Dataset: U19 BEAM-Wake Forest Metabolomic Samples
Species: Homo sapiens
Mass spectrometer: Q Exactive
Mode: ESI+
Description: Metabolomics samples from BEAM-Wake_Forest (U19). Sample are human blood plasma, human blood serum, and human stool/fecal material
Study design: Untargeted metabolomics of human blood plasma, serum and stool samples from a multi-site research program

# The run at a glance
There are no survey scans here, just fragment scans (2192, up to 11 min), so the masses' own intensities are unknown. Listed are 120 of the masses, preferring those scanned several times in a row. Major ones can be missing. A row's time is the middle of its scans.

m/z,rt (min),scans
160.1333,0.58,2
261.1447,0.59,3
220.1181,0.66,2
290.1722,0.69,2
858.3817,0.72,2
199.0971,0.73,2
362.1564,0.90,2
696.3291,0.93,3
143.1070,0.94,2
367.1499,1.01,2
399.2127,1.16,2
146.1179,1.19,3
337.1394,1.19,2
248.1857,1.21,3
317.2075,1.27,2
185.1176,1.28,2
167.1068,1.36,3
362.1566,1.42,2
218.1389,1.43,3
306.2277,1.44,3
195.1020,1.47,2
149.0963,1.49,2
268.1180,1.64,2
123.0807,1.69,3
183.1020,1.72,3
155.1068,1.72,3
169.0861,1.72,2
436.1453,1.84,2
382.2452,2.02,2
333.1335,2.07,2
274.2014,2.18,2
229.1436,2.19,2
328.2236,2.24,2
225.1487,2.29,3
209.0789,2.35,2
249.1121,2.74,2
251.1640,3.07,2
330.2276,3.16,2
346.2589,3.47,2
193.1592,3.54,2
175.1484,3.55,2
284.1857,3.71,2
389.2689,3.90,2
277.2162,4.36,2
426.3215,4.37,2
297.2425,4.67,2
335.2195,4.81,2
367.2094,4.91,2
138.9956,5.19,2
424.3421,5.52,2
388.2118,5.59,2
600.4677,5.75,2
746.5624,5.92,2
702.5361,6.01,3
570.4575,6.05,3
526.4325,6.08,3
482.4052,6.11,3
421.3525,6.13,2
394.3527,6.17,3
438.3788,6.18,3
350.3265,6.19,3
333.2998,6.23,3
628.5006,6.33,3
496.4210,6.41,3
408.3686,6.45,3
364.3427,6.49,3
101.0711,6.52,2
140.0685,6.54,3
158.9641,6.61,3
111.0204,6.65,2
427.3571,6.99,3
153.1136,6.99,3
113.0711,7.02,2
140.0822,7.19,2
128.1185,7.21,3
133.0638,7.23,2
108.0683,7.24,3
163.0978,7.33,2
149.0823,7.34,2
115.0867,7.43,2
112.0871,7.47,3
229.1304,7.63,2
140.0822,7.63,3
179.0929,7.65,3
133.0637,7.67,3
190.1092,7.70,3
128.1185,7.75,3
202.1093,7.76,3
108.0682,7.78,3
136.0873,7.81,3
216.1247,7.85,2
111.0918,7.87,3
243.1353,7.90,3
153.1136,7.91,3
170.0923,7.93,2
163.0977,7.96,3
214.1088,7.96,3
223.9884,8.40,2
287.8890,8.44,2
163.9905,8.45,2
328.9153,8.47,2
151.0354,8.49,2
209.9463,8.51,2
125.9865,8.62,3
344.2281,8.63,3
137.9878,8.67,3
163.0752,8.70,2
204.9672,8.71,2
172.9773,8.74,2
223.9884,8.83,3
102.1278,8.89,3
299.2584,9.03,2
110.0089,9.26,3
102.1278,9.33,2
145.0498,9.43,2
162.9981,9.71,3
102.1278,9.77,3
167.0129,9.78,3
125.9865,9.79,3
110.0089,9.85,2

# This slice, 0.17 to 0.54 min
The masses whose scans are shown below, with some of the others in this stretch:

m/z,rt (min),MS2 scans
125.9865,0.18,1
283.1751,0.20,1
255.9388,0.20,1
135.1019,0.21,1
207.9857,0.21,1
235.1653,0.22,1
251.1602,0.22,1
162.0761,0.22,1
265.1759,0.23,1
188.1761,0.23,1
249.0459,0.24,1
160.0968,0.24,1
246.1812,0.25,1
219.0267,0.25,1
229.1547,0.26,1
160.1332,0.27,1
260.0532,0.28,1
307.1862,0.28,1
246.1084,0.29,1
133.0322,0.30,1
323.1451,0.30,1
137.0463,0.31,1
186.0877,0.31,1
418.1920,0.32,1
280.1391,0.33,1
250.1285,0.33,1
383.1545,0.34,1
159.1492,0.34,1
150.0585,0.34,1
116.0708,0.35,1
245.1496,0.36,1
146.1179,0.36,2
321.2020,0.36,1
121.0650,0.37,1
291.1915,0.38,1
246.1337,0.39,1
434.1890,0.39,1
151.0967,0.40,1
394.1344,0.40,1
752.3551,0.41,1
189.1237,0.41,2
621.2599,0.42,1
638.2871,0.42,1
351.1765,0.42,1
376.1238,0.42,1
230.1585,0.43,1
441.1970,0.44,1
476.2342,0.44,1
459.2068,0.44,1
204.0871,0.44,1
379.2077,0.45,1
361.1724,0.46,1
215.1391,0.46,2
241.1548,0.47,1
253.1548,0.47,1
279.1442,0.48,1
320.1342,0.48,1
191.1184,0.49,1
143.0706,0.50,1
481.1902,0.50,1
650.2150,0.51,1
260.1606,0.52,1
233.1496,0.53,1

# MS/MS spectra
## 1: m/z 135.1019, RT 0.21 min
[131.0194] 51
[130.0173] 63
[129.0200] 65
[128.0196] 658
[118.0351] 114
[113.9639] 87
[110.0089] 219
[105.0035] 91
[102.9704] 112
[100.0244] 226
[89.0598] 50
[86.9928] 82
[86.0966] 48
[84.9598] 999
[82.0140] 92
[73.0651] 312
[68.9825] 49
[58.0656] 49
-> Ion formula C6H15O3+; adduct and structure open. A better scan would help confirm this. Much of the strong signal is not assigned to this ion.

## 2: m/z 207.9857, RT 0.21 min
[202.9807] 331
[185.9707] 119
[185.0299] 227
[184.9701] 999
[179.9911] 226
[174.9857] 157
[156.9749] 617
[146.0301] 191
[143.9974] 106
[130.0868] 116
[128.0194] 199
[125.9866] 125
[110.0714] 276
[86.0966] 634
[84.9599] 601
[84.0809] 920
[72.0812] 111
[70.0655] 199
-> Reads as calcium adduct ion (CaC6H6N3OS+).

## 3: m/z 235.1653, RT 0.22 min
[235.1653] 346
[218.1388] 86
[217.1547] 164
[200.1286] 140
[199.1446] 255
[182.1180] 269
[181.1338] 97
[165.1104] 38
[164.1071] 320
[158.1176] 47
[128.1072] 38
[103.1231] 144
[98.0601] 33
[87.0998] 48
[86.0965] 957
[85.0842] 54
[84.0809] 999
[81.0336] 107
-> C10H23N2O4+; most likely C10H22N2O4 as [M+H]+. No structure assigned. Likely class: Organooxygen compounds.
Structure candidates for C10H22N2O4 [M+H]+, most likely first: 1-(5-aminopentylamino)-3,4,5-trihydroxypentan-2-one, NCCCCCNCC(=O)C(O)C(O)CO (0.39) | NCCCCCNCC1OC(O)C(O)C1O (in silico) (0.03) | not listed (0.58)
Assigned peaks: m/z 81.0336 C5H5O+ | m/z 84.0809 C5H10N+ (C5H13NO4 lost) | m/z 86.0965 C5H12N+ (C5H11NO4 lost) | m/z 103.1231 C5H15N2+ (C5H8O4 lost) | m/z 158.1176 C8H16NO2+ (C2H7NO2 lost) | m/z 164.1071 C10H14NO+ | m/z 181.1338 C10H17N2O+ (3 H2O lost) | m/z 182.1180 C10H16NO2+ (2 H2O + NH3 lost) | m/z 199.1446 C10H19N2O2+ (2 H2O lost) | m/z 200.1286 C10H18NO3+ (H2O + NH3 lost) | m/z 217.1547 C10H21N2O3+ (H2O lost) | m/z 218.1388 C10H20NO4+ (NH3 lost) | m/z 235.1653 C10H23N2O4+ (precursor)

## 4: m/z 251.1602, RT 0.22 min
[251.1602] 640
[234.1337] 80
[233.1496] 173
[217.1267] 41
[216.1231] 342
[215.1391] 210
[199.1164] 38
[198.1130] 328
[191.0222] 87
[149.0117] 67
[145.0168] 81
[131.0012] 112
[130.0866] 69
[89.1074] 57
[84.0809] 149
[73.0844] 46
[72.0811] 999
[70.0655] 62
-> C10H23N2O5+; most likely C10H22N2O5 as [M+H]+. No structure assigned. Likely class: Organooxygen compounds.
Structure candidates for C10H22N2O5 [M+H]+, most likely first: NCCCCNCC(=O)C(O)C(O)C(O)CO (in silico) (0.05) | NCCCCNC1C(O)OC(CO)C(O)C1O (in silico) (0.04) | NCCCCNCC1(O)OC(CO)C(O)C1O (in silico) (0.04) | NCCCCNC(C=O)C(O)C(O)C(O)CO (in silico) (0.03) | not listed (0.84)
Assigned peaks: m/z 70.0655 C4H8N+ (C6H15NO5 lost) | m/z 72.0811 C4H10N+ (C6H13NO5 lost) | m/z 84.0809 C5H10N+ (C5H13NO5 lost) | m/z 89.1074 C4H13N2+ (C6H10O5 lost) | m/z 130.0866 C6H12NO2+ (C4H11NO3 lost) | m/z 198.1130 C10H16NO3+ (2 H2O + NH3 lost) | m/z 215.1391 C10H19N2O3+ (2 H2O lost) | m/z 216.1231 C10H18NO4+ (H2O + NH3 lost) | m/z 233.1496 C10H21N2O4+ (H2O lost) | m/z 234.1337 C10H20NO5+ (NH3 lost) | m/z 251.1602 C10H23N2O5+ (precursor)

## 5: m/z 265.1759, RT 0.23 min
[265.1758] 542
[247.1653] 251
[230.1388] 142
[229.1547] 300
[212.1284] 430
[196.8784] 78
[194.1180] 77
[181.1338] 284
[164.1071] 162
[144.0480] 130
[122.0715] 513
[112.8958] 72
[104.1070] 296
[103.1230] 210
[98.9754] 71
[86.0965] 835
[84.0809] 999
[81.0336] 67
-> C11H25N2O5+; most likely C11H24N2O5 as [M+H]+. No structure assigned. Likely class: Organooxygen compounds.
Structure candidates for C11H24N2O5 [M+H]+, most likely first: NCCCCCNCC(=O)C(O)C(O)C(O)CO (in silico) (0.13) | NCCCCCNC(C=O)C(O)C(O)C(O)CO (in silico) (0.03) | not listed (0.84)
Assigned peaks: m/z 81.0336 C5H5O+ | m/z 84.0809 C5H10N+ (C6H15NO5 lost) | m/z 86.0965 C5H12N+ (C6H13NO5 lost) | m/z 103.1230 C5H15N2+ (C6H10O5 lost) | m/z 104.1070 C5H14NO+ (C6H11NO4 lost) | m/z 164.1071 C10H14NO+ | m/z 181.1338 C10H17N2O+ | m/z 194.1180 C11H16NO2+ | m/z 212.1284 C11H18NO3+ (2 H2O + NH3 lost) | m/z 229.1547 C11H21N2O3+ (2 H2O lost) | m/z 230.1388 C11H20NO4+ (H2O + NH3 lost) | m/z 247.1653 C11H23N2O4+ (H2O lost) | m/z 265.1758 C11H25N2O5+ (precursor)

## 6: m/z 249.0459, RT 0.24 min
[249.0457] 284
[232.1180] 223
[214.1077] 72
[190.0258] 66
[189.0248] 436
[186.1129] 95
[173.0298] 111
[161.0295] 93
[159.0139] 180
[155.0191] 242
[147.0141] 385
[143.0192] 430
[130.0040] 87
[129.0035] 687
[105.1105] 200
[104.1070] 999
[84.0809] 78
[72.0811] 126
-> Neutral losses: C2H4O2 to 189.0248. Formula: undetermined. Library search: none.

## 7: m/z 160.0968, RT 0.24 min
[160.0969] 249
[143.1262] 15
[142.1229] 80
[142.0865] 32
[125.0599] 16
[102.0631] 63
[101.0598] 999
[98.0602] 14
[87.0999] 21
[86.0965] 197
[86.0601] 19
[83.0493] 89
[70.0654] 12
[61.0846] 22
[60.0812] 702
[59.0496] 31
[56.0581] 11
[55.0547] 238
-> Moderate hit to C2:0 N-Acyl 5-aminovaleric acid, CC(=O)NCCCCC(=O)O; C7H13NO3 as [M+H]+. The formula is firmer than the structure. Compound class: Fatty Acyls.
Assigned peaks: m/z 55.0547 C4H7+ (C3H7NO3 lost) | m/z 59.0496 C3H7O+ (C4H7NO2 lost) | m/z 60.0812 C3H10N+ (C4H4O3 lost) | m/z 70.0654 C4H8N+ (C3H6O3 lost) | m/z 83.0493 C5H7O+ (C2H7NO2 lost) | m/z 101.0598 C5H9O2+ (C2H5NO lost) | m/z 160.0969 C7H14NO3+ (precursor)

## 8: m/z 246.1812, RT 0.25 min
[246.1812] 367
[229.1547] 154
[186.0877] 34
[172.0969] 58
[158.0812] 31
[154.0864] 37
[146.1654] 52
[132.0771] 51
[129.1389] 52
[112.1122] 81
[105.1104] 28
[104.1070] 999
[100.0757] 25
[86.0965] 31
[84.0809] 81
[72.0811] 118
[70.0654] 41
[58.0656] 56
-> C11H24N3O3+; most likely C11H23N3O3 as [M+H]+. No structure assigned.
Structure candidates for C11H23N3O3 [M+H]+, most likely first: N8-succinylspermidine, NCCCNCCCCNC(=O)CCC(=O)O (0.48) | 4-[4-aminobutyl(3-aminopropyl)amino]-4-oxobutanoic acid, NCCCCN(CCCN)C(=O)CCC(=O)O (0.03) | not listed (0.49)
Assigned peaks: m/z 58.0656 C3H8N+ (C8H16N2O3 lost) | m/z 70.0654 C4H8N+ (C7H16N2O3 lost) | m/z 72.0811 C4H10N+ (C7H14N2O3 lost) | m/z 84.0809 C5H10N+ (C6H14N2O3 lost) | m/z 104.1070 C5H14NO+ (C6H10N2O2 lost) | m/z 112.1122 C7H14N+ (C4H10N2O3 lost) | m/z 129.1389 C7H17N2+ (C4H7NO3 lost) | m/z 132.0771 C4H10N3O2+ (C7H14O lost) | m/z 146.1654 C7H20N3+ (C4H4O3 lost) | m/z 172.0969 C8H14NO3+ (C3H10N2 lost) | m/z 229.1547 C11H21N2O3+ (NH3 lost) | m/z 246.1812 C11H24N3O3+ (precursor)

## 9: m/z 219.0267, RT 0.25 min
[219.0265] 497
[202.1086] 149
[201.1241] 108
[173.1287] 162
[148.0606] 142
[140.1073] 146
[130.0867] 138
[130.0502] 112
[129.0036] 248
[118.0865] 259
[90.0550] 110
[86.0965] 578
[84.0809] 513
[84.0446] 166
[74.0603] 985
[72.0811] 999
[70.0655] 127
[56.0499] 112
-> Small ions: 130.0502 C5H8NO3+, 90.0550 C3H8NO2+, 84.0446 C4H6NO+, 74.0603 C3H8NO+, 70.0655 C4H8N+, 56.0499 C3H6N+. Formula: undetermined. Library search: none.

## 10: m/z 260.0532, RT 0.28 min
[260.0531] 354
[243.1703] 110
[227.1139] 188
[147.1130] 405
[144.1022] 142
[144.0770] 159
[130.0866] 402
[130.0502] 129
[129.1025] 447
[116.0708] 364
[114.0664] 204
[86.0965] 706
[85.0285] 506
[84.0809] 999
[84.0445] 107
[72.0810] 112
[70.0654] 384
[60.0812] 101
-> Tentative composition C6H15NO8P+. The call may need more than this one scan.
Structure candidates for C6H14NO8P [M+H]+, most likely first: glycero-3-phosphoserine, NC(COP(=O)(O)OCC(O)CO)C(=O)O (0.52) | NC(COP(=O)(O)OC(CO)CO)C(=O)O (0.03) | not listed (0.45)
Assigned peaks: m/z 60.0812 C3H10N+ (C3H5O8P lost) | m/z 70.0654 C4H8N+ (C2H7O8P lost) | m/z 72.0810 C4H10N+ (C2H5O8P lost) | m/z 84.0445 C4H6NO+ | m/z 84.0809 C5H10N+ (CH5O8P lost) | m/z 85.0285 C4H5O2+ | m/z 86.0965 C5H12N+ (CH3O8P lost) | m/z 116.0708 C5H10NO2+ (CH5O6P lost) | m/z 130.0502 C5H8NO3+ | m/z 130.0866 C6H12NO2+ (H3O6P lost) | m/z 260.0531 C6H15NO8P+ (precursor)

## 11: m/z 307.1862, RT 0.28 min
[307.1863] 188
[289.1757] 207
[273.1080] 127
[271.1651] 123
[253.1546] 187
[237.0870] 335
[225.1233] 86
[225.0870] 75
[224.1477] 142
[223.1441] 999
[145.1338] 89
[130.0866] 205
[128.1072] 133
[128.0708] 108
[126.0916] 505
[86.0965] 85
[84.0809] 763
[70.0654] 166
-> C13H27N2O6+; most likely C13H26N2O6 as [M+H]+. No structure assigned.
Structure candidates for C13H26N2O6 [M+H]+, most likely first: CC(=O)NCCCCCNCC(=O)C(O)C(O)C(O)CO (in silico) (0.22) | not listed (0.78)
Assigned peaks: m/z 70.0654 C4H8N+ | m/z 84.0809 C5H10N+ | m/z 86.0965 C5H12N+ | m/z 126.0916 C7H12NO+ (C6H15NO5 lost) | m/z 128.0708 C6H10NO2+ (C7H17NO4 lost) | m/z 128.1072 C7H14NO+ (C6H13NO5 lost) | m/z 130.0866 C6H12NO2+ (C7H15NO4 lost) | m/z 145.1338 C7H17N2O+ (C6H10O5 lost) | m/z 223.1441 C12H19N2O2+ | m/z 225.1233 C11H17N2O3+ | m/z 253.1546 C13H21N2O3+ (3 H2O lost) | m/z 271.1651 C13H23N2O4+ (2 H2O lost) | m/z 289.1757 C13H25N2O5+ (H2O lost) | m/z 307.1863 C13H27N2O6+ (precursor)

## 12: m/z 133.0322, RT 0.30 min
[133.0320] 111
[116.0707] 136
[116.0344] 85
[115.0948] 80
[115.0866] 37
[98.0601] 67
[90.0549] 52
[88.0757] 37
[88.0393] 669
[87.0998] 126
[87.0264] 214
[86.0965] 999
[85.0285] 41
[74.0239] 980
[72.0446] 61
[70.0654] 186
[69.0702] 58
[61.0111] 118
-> Neutral losses: CH2O2 to 87.0264. Small ions: 72.0446 C3H6NO+, 69.0702 C5H9+. Formula: undetermined. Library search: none.

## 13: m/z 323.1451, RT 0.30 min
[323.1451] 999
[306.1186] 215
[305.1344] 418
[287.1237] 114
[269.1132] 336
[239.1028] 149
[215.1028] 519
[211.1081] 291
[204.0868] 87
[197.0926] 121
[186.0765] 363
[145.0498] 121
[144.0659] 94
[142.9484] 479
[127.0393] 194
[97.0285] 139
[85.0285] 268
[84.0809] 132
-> C12H23N2O8+; most likely C12H22N2O8 as [M+H]+. No structure assigned.
Assigned peaks: m/z 84.0809 C5H10N+ | m/z 85.0285 C4H5O2+ | m/z 97.0285 C5H5O2+ | m/z 127.0393 C6H7O3+ (C6H16N2O5 lost) | m/z 144.0659 C6H10NO3+ (C6H13NO5 lost) | m/z 145.0498 C6H9O4+ (C6H14N2O4 lost) | m/z 186.0765 C8H12NO4+ (C4H11NO4 lost) | m/z 197.0926 C9H13N2O3+ | m/z 204.0868 C8H14NO5+ (C4H9NO3 lost) | m/z 211.1081 C10H15N2O3+ | m/z 215.1028 C9H15N2O4+ (C3H8O4 lost) | m/z 239.1028 C11H15N2O4+ | m/z 269.1132 C12H17N2O5+ (3 H2O lost) | m/z 287.1237 C12H19N2O6+ (2 H2O lost) | m/z 305.1344 C12H21N2O7+ (H2O lost) | m/z 306.1186 C12H20NO8+ (NH3 lost) | m/z 323.1451 C12H23N2O8+ (precursor)

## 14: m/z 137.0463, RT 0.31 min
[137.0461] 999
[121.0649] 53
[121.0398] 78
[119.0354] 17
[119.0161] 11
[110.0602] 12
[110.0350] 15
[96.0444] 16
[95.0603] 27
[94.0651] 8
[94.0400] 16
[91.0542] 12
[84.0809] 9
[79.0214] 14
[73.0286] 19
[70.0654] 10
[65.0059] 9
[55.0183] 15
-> Ion formula C5H5N4O+; adduct and structure open.

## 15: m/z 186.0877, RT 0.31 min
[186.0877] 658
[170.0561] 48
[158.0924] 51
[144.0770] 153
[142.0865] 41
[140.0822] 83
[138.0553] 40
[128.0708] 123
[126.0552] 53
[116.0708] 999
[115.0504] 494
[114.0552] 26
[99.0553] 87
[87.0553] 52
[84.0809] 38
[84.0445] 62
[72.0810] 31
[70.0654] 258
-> Tentative composition C7H12N3O3+.
Assigned peaks: m/z 70.0654 C4H8N+ (C3H4N2O3 lost) | m/z 84.0445 C4H6NO+ (C3H6N2O2 lost) | m/z 87.0553 C3H7N2O+ (C4H5NO2 lost) | m/z 99.0553 C4H7N2O+ (C3H5NO2 lost) | m/z 115.0504 C4H7N2O2+ (C3H5NO lost) | m/z 116.0708 C5H10NO2+ (C2H2N2O lost) | m/z 126.0552 C6H8NO2+ (CH4N2O lost) | m/z 128.0708 C6H10NO2+ (CH2N2O lost) | m/z 140.0822 C6H10N3O+ (CH2O2 lost) | m/z 144.0770 C5H10N3O2+ (C2H2O lost) | m/z 158.0924 C6H12N3O2+ (CO lost) | m/z 170.0561 C6H8N3O3+ (CH4 lost) | m/z 186.0877 C7H12N3O3+ (precursor)

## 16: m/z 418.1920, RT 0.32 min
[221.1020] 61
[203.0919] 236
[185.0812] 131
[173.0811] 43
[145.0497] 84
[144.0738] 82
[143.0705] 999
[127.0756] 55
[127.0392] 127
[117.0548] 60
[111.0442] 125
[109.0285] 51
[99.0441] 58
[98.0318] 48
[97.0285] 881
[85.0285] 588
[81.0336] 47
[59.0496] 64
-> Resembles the [M+NH4]+ spectrum of Palatinose (OCC1OC(OCC2OC(O)(CO)C(O)C2O)C(O)C(O)C1O, m/z 360.1500); the precursor differs by +C3H6O. So [M+NH4]+ of C15H28O12. The link is tentative.
Assigned peaks: m/z 81.0336 C5H5O+ | m/z 85.0285 C4H5O2+ | m/z 97.0285 C5H5O2+ | m/z 99.0441 C5H7O2+ | m/z 109.0285 C6H5O2+ | m/z 127.0392 C6H7O3+ | m/z 127.0756 C7H11O2+ | m/z 143.0705 C7H11O3+ | m/z 145.0497 C6H9O4+ | m/z 173.0811 C8H13O4+ | m/z 185.0812 C9H13O4+ | m/z 203.0919 C9H15O5+ | m/z 221.1020 C9H17O6+ (C6H15NO6 lost)

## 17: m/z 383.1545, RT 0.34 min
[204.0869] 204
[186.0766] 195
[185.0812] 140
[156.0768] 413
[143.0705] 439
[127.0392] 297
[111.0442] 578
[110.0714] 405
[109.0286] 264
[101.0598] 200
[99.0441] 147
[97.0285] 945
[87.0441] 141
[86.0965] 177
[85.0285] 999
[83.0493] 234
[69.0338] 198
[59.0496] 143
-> Neutral losses: C12H20O10 to 59.0496. Small ions: 156.0768 C6H10N3O2+, 143.0705 C7H11O3+, 127.0392 C6H7O3+, 111.0442 C6H7O2+, 110.0714 C5H8N3+, 109.0286 C6H5O2+, 101.0598 C5H9O2+, 99.0441 C5H7O2+, 97.0285 C5H5O2+, 87.0441 C4H7O2+, 86.0965 C5H12N+, 85.0285 C4H5O2+, 83.0493 C5H7O+, 69.0338 C4H5O+, 59.0496 C3H7O+. Formula: undetermined. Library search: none.

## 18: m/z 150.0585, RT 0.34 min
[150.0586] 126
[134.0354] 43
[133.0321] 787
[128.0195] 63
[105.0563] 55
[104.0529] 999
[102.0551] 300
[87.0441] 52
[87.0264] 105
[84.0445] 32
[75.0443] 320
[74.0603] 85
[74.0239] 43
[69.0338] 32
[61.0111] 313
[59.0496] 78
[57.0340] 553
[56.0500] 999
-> Level 3: C5H11NO2S | [M+H]+ | Methionine or isomer | CSCCC(N)C(=O)O. Belongs to Organic acids and derivatives / Carboxylic acids and derivatives.
Assigned peaks: m/z 56.0500 C3H6N+ (C2H6O2S lost) | m/z 61.0111 C2H5S+ (C3H7NO2 lost) | m/z 74.0239 C2H4NO2+ (C3H8S lost) | m/z 74.0603 C3H8NO+ (C2H4OS lost) | m/z 84.0445 C4H6NO+ | m/z 87.0264 C4H7S+ (CH5NO2 lost) | m/z 102.0551 C4H8NO2+ (CH4S lost) | m/z 104.0529 C4H10NS+ (CH2O2 lost) | m/z 133.0321 C5H9O2S+ (NH3 lost) | m/z 150.0586 C5H12NO2S+ (precursor)

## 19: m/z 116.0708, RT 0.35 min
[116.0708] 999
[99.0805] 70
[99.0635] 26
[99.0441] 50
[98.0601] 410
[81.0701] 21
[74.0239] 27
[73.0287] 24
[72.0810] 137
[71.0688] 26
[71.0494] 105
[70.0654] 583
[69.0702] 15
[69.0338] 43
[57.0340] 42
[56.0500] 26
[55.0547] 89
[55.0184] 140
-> Ion formula C5H10NO2+; adduct and structure open. May be an in-source fragment.
Assigned peaks: m/z 55.0184 C3H3O+ (C2H7NO lost) | m/z 55.0547 C4H7+ (CH3NO2 lost) | m/z 56.0500 C3H6N+ (C2H4O2 lost) | m/z 57.0340 C3H5O+ (C2H5NO lost) | m/z 69.0338 C4H5O+ (CH5NO lost) | m/z 70.0654 C4H8N+ (CH2O2 lost) | m/z 71.0494 C4H7O+ (CH3NO lost) | m/z 72.0810 C4H10N+ (CO2 lost) | m/z 73.0287 C3H5O2+ (C2H5N lost) | m/z 74.0239 C2H4NO2+ (C3H6 lost) | m/z 98.0601 C5H8NO+ (H2O lost) | m/z 99.0441 C5H7O2+ (NH3 lost) | m/z 116.0708 C5H10NO2+ (precursor)

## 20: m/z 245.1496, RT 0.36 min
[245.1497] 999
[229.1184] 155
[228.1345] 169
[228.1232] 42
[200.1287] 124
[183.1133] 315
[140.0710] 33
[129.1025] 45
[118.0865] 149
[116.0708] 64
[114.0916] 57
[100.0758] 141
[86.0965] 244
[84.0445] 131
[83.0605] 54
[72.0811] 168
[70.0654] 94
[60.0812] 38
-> C11H21N2O4+; most likely C11H20N2O4 as [M+H]+. No structure assigned. Likely class: Carboxylic acids and derivatives.
Assigned peaks: m/z 60.0812 C3H10N+ (C8H11NO4 lost) | m/z 70.0654 C4H8N+ (C7H13NO4 lost) | m/z 72.0811 C4H10N+ (C7H11NO4 lost) | m/z 83.0605 C4H7N2+ (C7H14O4 lost) | m/z 84.0445 C4H6NO+ (C7H15NO3 lost) | m/z 86.0965 C5H12N+ (C6H9NO4 lost) | m/z 100.0758 C5H10NO+ (C6H11NO3 lost) | m/z 114.0916 C6H12NO+ (C5H9NO3 lost) | m/z 116.0708 C5H10NO2+ (C6H11NO2 lost) | m/z 118.0865 C5H12NO2+ (C6H9NO2 lost) | m/z 129.1025 C6H13N2O+ (C5H8O3 lost) | m/z 140.0710 C7H10NO2+ (C4H11NO2 lost) | m/z 183.1133 C9H15N2O2+ (C2H6O2 lost) | m/z 200.1287 C10H18NO3+ (CH3NO lost) | m/z 228.1232 C11H18NO4+ (NH3 lost) | m/z 229.1184 C10H17N2O4+ (CH4 lost) | m/z 245.1497 C11H21N2O4+ (precursor)

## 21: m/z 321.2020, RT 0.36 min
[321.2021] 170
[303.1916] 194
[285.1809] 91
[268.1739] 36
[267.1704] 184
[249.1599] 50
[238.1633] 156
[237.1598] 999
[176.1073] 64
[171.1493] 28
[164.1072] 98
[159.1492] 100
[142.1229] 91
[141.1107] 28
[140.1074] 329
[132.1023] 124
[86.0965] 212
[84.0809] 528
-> C14H29N2O6+; most likely C14H28N2O6 as [M+H]+. No structure assigned.
Structure candidates for C14H28N2O6 [M+H]+, most likely first: CCC(=O)NCCCCCNCC(=O)C(O)C(O)C(O)CO (in silico) (0.20) | not listed (0.80)
Assigned peaks: m/z 84.0809 C5H10N+ | m/z 86.0965 C5H12N+ | m/z 132.1023 C6H14NO2+ (C8H15NO4 lost) | m/z 140.1074 C8H14NO+ (C6H15NO5 lost) | m/z 142.1229 C8H16NO+ (C6H13NO5 lost) | m/z 159.1492 C8H19N2O+ (C6H10O5 lost) | m/z 164.1072 C10H14NO+ | m/z 176.1073 C11H14NO+ | m/z 237.1598 C13H21N2O2+ | m/z 249.1599 C14H21N2O2+ | m/z 267.1704 C14H23N2O3+ (3 H2O lost) | m/z 285.1809 C14H25N2O4+ (2 H2O lost) | m/z 303.1916 C14H27N2O5+ (H2O lost) | m/z 321.2021 C14H29N2O6+ (precursor)

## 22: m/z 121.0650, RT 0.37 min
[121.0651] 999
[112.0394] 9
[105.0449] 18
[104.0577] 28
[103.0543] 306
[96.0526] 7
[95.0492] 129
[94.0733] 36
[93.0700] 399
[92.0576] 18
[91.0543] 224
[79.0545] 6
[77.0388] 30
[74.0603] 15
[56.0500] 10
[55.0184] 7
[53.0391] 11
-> Ion formula C8H9O+; adduct and structure open.
Assigned peaks: m/z 77.0388 C6H5+ (C2H4O lost) | m/z 91.0543 C7H7+ (CH2O lost) | m/z 93.0700 C7H9+ (CO lost) | m/z 95.0492 C6H7O+ (C2H2 lost) | m/z 103.0543 C8H7+ (H2O lost) | m/z 121.0651 C8H9O+ (precursor)

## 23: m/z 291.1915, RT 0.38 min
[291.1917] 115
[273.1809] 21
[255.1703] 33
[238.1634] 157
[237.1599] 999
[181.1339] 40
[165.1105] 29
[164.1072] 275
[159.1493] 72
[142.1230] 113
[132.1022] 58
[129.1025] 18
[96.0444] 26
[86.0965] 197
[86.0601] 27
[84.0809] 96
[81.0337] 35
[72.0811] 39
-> Tentative composition C13H27N2O5+.
Structure candidates for C13H26N2O5 [M+H]+, most likely first: CCC(=O)NCCCCCNCC(=O)C(O)C(O)CO (in silico) (0.13) | not listed (0.87)
Assigned peaks: m/z 84.0809 C5H10N+ | m/z 86.0965 C5H12N+ | m/z 132.1022 C6H14NO2+ (C7H13NO3 lost) | m/z 142.1230 C8H16NO+ (C5H11NO4 lost) | m/z 159.1493 C8H19N2O+ (C5H8O4 lost) | m/z 164.1072 C10H14NO+ | m/z 237.1599 C13H21N2O2+ (3 H2O lost) | m/z 291.1917 C13H27N2O5+ (precursor)

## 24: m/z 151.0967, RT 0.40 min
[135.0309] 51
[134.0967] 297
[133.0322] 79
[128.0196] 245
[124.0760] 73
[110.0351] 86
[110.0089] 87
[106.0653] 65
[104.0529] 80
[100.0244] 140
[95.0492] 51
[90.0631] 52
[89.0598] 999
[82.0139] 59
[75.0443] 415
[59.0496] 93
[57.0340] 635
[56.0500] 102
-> C6H15O4+; most likely C6H14O4 as [M+H]+. No structure assigned.
Assigned peaks: m/z 57.0340 C3H5O+ | m/z 59.0496 C3H7O+ (C3H8O3 lost) | m/z 75.0443 C3H7O2+ (C3H8O2 lost) | m/z 89.0598 C4H9O2+ (C2H6O2 lost)

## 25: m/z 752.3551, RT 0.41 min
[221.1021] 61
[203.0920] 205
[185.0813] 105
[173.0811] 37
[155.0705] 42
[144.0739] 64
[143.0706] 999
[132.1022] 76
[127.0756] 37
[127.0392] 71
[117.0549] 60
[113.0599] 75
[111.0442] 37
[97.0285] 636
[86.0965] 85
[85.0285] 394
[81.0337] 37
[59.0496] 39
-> Ranked ion formulas (unconfirmed): C30H58NO20+, score 0.58. If C30H58NO20+: fragment formulas: 221.1021 C9H17O6+, 203.0920 C9H15O5+, 185.0813 C9H13O4+, 155.0705 C8H11O3+, 143.0706 C7H11O3+, 127.0392 C6H7O3+, 117.0549 C5H9O3+, 113.0599 C6H9O2+, 97.0285 C5H5O2+, 85.0285 C4H5O2+. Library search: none.

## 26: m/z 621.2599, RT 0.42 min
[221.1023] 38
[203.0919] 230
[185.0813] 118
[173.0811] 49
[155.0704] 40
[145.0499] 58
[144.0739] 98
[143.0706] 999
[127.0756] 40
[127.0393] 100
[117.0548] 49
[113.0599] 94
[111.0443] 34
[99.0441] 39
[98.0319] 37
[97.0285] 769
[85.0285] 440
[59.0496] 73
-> Tentative composition C24H45O18+. Likely class: Organooxygen compounds.
Assigned peaks: m/z 59.0496 C3H7O+ | m/z 85.0285 C4H5O2+ | m/z 97.0285 C5H5O2+ | m/z 113.0599 C6H9O2+ | m/z 117.0548 C5H9O3+ | m/z 127.0393 C6H7O3+ | m/z 143.0706 C7H11O3+ | m/z 145.0499 C6H9O4+ | m/z 173.0811 C8H13O4+ | m/z 185.0813 C9H13O4+ | m/z 203.0919 C9H15O5+

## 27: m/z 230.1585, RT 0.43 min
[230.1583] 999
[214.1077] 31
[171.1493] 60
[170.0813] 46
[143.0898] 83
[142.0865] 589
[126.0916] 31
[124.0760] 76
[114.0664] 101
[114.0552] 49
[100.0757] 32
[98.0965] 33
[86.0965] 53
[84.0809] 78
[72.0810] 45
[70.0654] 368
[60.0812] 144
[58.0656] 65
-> [M]+ of C11H21N2O3; best candidate, uncertain: Tmap, CC(C(=O)N1CCCC1C(=O)[O-])[N+](C)(C)C. Likely class: Carboxylic acids and derivatives. What was isolated is the M+1 isotope of that ion.

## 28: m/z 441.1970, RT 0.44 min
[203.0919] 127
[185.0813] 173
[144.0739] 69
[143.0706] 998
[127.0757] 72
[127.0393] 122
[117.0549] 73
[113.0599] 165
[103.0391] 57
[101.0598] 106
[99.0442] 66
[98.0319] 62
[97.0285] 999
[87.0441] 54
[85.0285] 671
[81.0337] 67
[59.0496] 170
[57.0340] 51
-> Ion formula C18H33O12+; adduct and structure open.
Assigned peaks: m/z 57.0340 C3H5O+ | m/z 59.0496 C3H7O+ | m/z 81.0337 C5H5O+ | m/z 85.0285 C4H5O2+ | m/z 87.0441 C4H7O2+ | m/z 97.0285 C5H5O2+ | m/z 99.0442 C5H7O2+ | m/z 101.0598 C5H9O2+ | m/z 103.0391 C4H7O3+ | m/z 113.0599 C6H9O2+ | m/z 117.0549 C5H9O3+ | m/z 127.0393 C6H7O3+ | m/z 127.0757 C7H11O2+ | m/z 143.0706 C7H11O3+ | m/z 185.0813 C9H13O4+ | m/z 203.0919 C9H15O5+

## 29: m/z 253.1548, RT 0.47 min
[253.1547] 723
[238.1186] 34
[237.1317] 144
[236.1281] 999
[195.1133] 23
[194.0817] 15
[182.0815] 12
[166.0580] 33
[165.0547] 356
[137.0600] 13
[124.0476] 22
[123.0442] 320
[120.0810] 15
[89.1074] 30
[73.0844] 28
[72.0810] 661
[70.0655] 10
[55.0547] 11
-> [M+H]+ of C13H20N2O3, probably N-(4-aminobutyl)-3-(3,4-dihydroxyphenyl)propanimidic acid, NCCCCNC(=O)CCc1ccc(O)c(O)c1. Likely class: Phenols.
Structure candidates for C13H20N2O3 [M+H]+, most likely first: N-(4-aminobutyl)-3-(3,4-dihydroxyphenyl)propanimidic acid, NCCCCNC(=O)CCc1ccc(O)c(O)c1 (0.74) | not listed (0.26)
Assigned peaks: m/z 72.0810 C4H10N+ (*CCCCN) | m/z 123.0442 C7H7O2+ (*Cc1ccc(O)c(O)c1) | m/z 165.0547 C9H9O3+ (*C(=O)CCc1ccc(O)c(O)c1) | m/z 236.1281 C13H18NO3+ (NH3 lost) | m/z 253.1547 C13H21N2O3+ (precursor)

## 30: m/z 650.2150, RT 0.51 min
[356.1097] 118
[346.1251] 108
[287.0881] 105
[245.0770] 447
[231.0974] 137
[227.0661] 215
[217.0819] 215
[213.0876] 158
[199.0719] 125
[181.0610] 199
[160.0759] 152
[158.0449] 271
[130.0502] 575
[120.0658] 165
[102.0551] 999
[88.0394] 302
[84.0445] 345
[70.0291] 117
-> C24H36N5O16+; most likely C24H35N5O16 as [M+H]+. No structure assigned.
Structure candidates for C24H35N5O16 [M+H]+, most likely first: CC(=O)NC(CC(=O)O)C(=O)NC(CCC(=O)O)C(=O)NC(CC(=O)O)C(=O)NC(CCC(=O)O)C(=O)NC(C(=O)O)C(C)O (in silico) (0.19) | not listed (0.81)
Assigned peaks: m/z 70.0291 C3H4NO+ | m/z 84.0445 C4H6NO+ | m/z 88.0394 C3H6NO2+ | m/z 102.0551 C4H8NO2+ | m/z 120.0658 C4H10NO3+ | m/z 130.0502 C5H8NO3+ | m/z 158.0449 C6H8NO4+ | m/z 160.0759 C10H10NO+ | m/z 181.0610 C8H9N2O3+ | m/z 199.0719 C8H11N2O4+ | m/z 213.0876 C9H13N2O4+ | m/z 217.0819 C8H13N2O5+ | m/z 227.0661 C9H11N2O5+ | m/z 231.0974 C9H15N2O5+ | m/z 245.0770 C9H13N2O6+ | m/z 287.0881 C11H15N2O7+ | m/z 346.1251 C13H20N3O8+ | m/z 356.1097 C14H18N3O8+

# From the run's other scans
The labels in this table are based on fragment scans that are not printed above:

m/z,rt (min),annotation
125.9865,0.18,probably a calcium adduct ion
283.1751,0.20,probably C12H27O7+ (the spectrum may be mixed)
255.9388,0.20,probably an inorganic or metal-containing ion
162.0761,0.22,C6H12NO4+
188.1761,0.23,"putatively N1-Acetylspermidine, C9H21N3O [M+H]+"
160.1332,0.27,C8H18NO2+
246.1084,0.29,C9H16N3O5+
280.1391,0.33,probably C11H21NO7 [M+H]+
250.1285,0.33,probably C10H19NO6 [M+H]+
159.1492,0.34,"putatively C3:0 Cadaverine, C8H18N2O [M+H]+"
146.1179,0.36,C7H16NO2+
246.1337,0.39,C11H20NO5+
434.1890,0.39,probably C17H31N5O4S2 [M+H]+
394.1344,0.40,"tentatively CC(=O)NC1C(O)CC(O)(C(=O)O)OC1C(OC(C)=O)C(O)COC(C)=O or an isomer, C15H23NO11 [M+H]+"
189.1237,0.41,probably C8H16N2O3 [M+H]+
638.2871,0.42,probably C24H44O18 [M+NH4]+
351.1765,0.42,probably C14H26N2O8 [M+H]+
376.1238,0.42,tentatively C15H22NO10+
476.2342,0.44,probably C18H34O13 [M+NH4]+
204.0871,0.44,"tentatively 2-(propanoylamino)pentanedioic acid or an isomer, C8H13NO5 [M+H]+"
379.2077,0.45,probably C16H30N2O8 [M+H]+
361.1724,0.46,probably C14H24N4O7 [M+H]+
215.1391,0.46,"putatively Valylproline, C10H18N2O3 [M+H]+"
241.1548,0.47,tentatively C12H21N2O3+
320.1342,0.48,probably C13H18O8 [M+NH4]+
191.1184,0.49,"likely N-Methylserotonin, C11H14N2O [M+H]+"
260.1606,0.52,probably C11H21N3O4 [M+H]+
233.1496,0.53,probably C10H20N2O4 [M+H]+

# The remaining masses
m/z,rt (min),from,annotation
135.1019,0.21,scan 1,probably C6H15O3+ (the spectrum may be mixed)
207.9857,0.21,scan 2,probably a calcium adduct ion
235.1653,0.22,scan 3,probably C10H22N2O4 [M+H]+
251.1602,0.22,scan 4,probably C10H22N2O5 [M+H]+
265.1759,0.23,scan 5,probably C11H24N2O5 [M+H]+
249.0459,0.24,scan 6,unknown
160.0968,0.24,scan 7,"tentatively C2:0 N-Acyl 5-aminovaleric acid or an isomer, C7H13NO3 [M+H]+"
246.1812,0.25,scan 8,probably C11H23N3O3 [M+H]+
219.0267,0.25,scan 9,unknown
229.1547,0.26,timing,probably [M+H-NH3]+ of the molecule that gives 246.1812 (C11H23N3O3)
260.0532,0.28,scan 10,tentatively C6H15NO8P+
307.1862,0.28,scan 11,probably C13H26N2O6 [M+H]+
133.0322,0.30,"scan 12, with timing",probably [M+H-NH3]+ of the molecule that gives 150.0585 (tentatively Methionine or an isomer)
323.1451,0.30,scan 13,probably C12H22N2O8 [M+H]+
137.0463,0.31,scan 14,probably C5H5N4O+
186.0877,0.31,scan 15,tentatively C7H12N3O3+
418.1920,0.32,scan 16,probably C15H28O12 [M+NH4]+
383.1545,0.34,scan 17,unknown
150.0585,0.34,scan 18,"tentatively Methionine or an isomer, C5H11NO2S [M+H]+"
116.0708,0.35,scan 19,C5H10NO2+
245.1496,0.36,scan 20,probably C11H20N2O4 [M+H]+
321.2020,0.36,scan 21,probably C14H28N2O6 [M+H]+
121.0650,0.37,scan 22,C8H9O+
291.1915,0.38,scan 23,tentatively C13H27N2O5+
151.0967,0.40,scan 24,probably C6H14O4 [M+H]+
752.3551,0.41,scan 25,unknown
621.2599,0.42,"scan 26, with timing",probably [M+H]+ of the molecule that gives 638.2871 (C24H44O18)
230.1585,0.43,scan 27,perhaps an isotope peak of C11H21N2O3+
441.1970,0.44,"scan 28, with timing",probably [M+H-H2O]+ of the molecule that gives 476.2342 (C18H34O13)
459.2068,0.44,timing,probably [M+H]+ of the molecule that gives 476.2342 (C18H34O13)
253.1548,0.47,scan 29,"likely N-(4-aminobutyl)-3-(3,4-dihydroxyphenyl)propanimidic acid, C13H20N2O3 [M+H]+"
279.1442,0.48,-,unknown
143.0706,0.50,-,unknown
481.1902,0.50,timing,probably [M+Na]+ of the molecule that gives 476.2342 (C18H34O13)
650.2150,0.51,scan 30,probably C24H35N5O16 [M+H]+

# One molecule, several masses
- At 0.25 min, 2 masses probably come from one molecule, C11H23N3O3: 246.1812 [M+H]+ and 229.1547 [M+H-NH3]+.
- At 0.34 min, 2 masses probably come from one molecule, tentatively Methionine or an isomer (C5H11NO2S): 150.0585 [M+H]+ and 133.0322 [M+H-NH3]+.
- At 0.42 min, 2 masses probably come from one molecule, C24H44O18: 638.2871 [M+NH4]+ and 621.2599 [M+H]+.
- At 0.44 min, 4 masses probably come from one molecule, C18H34O13: 476.2342 [M+NH4]+, 459.2068 [M+H]+, 481.1902 [M+Na]+ and 441.1970 [M+H-H2O]+.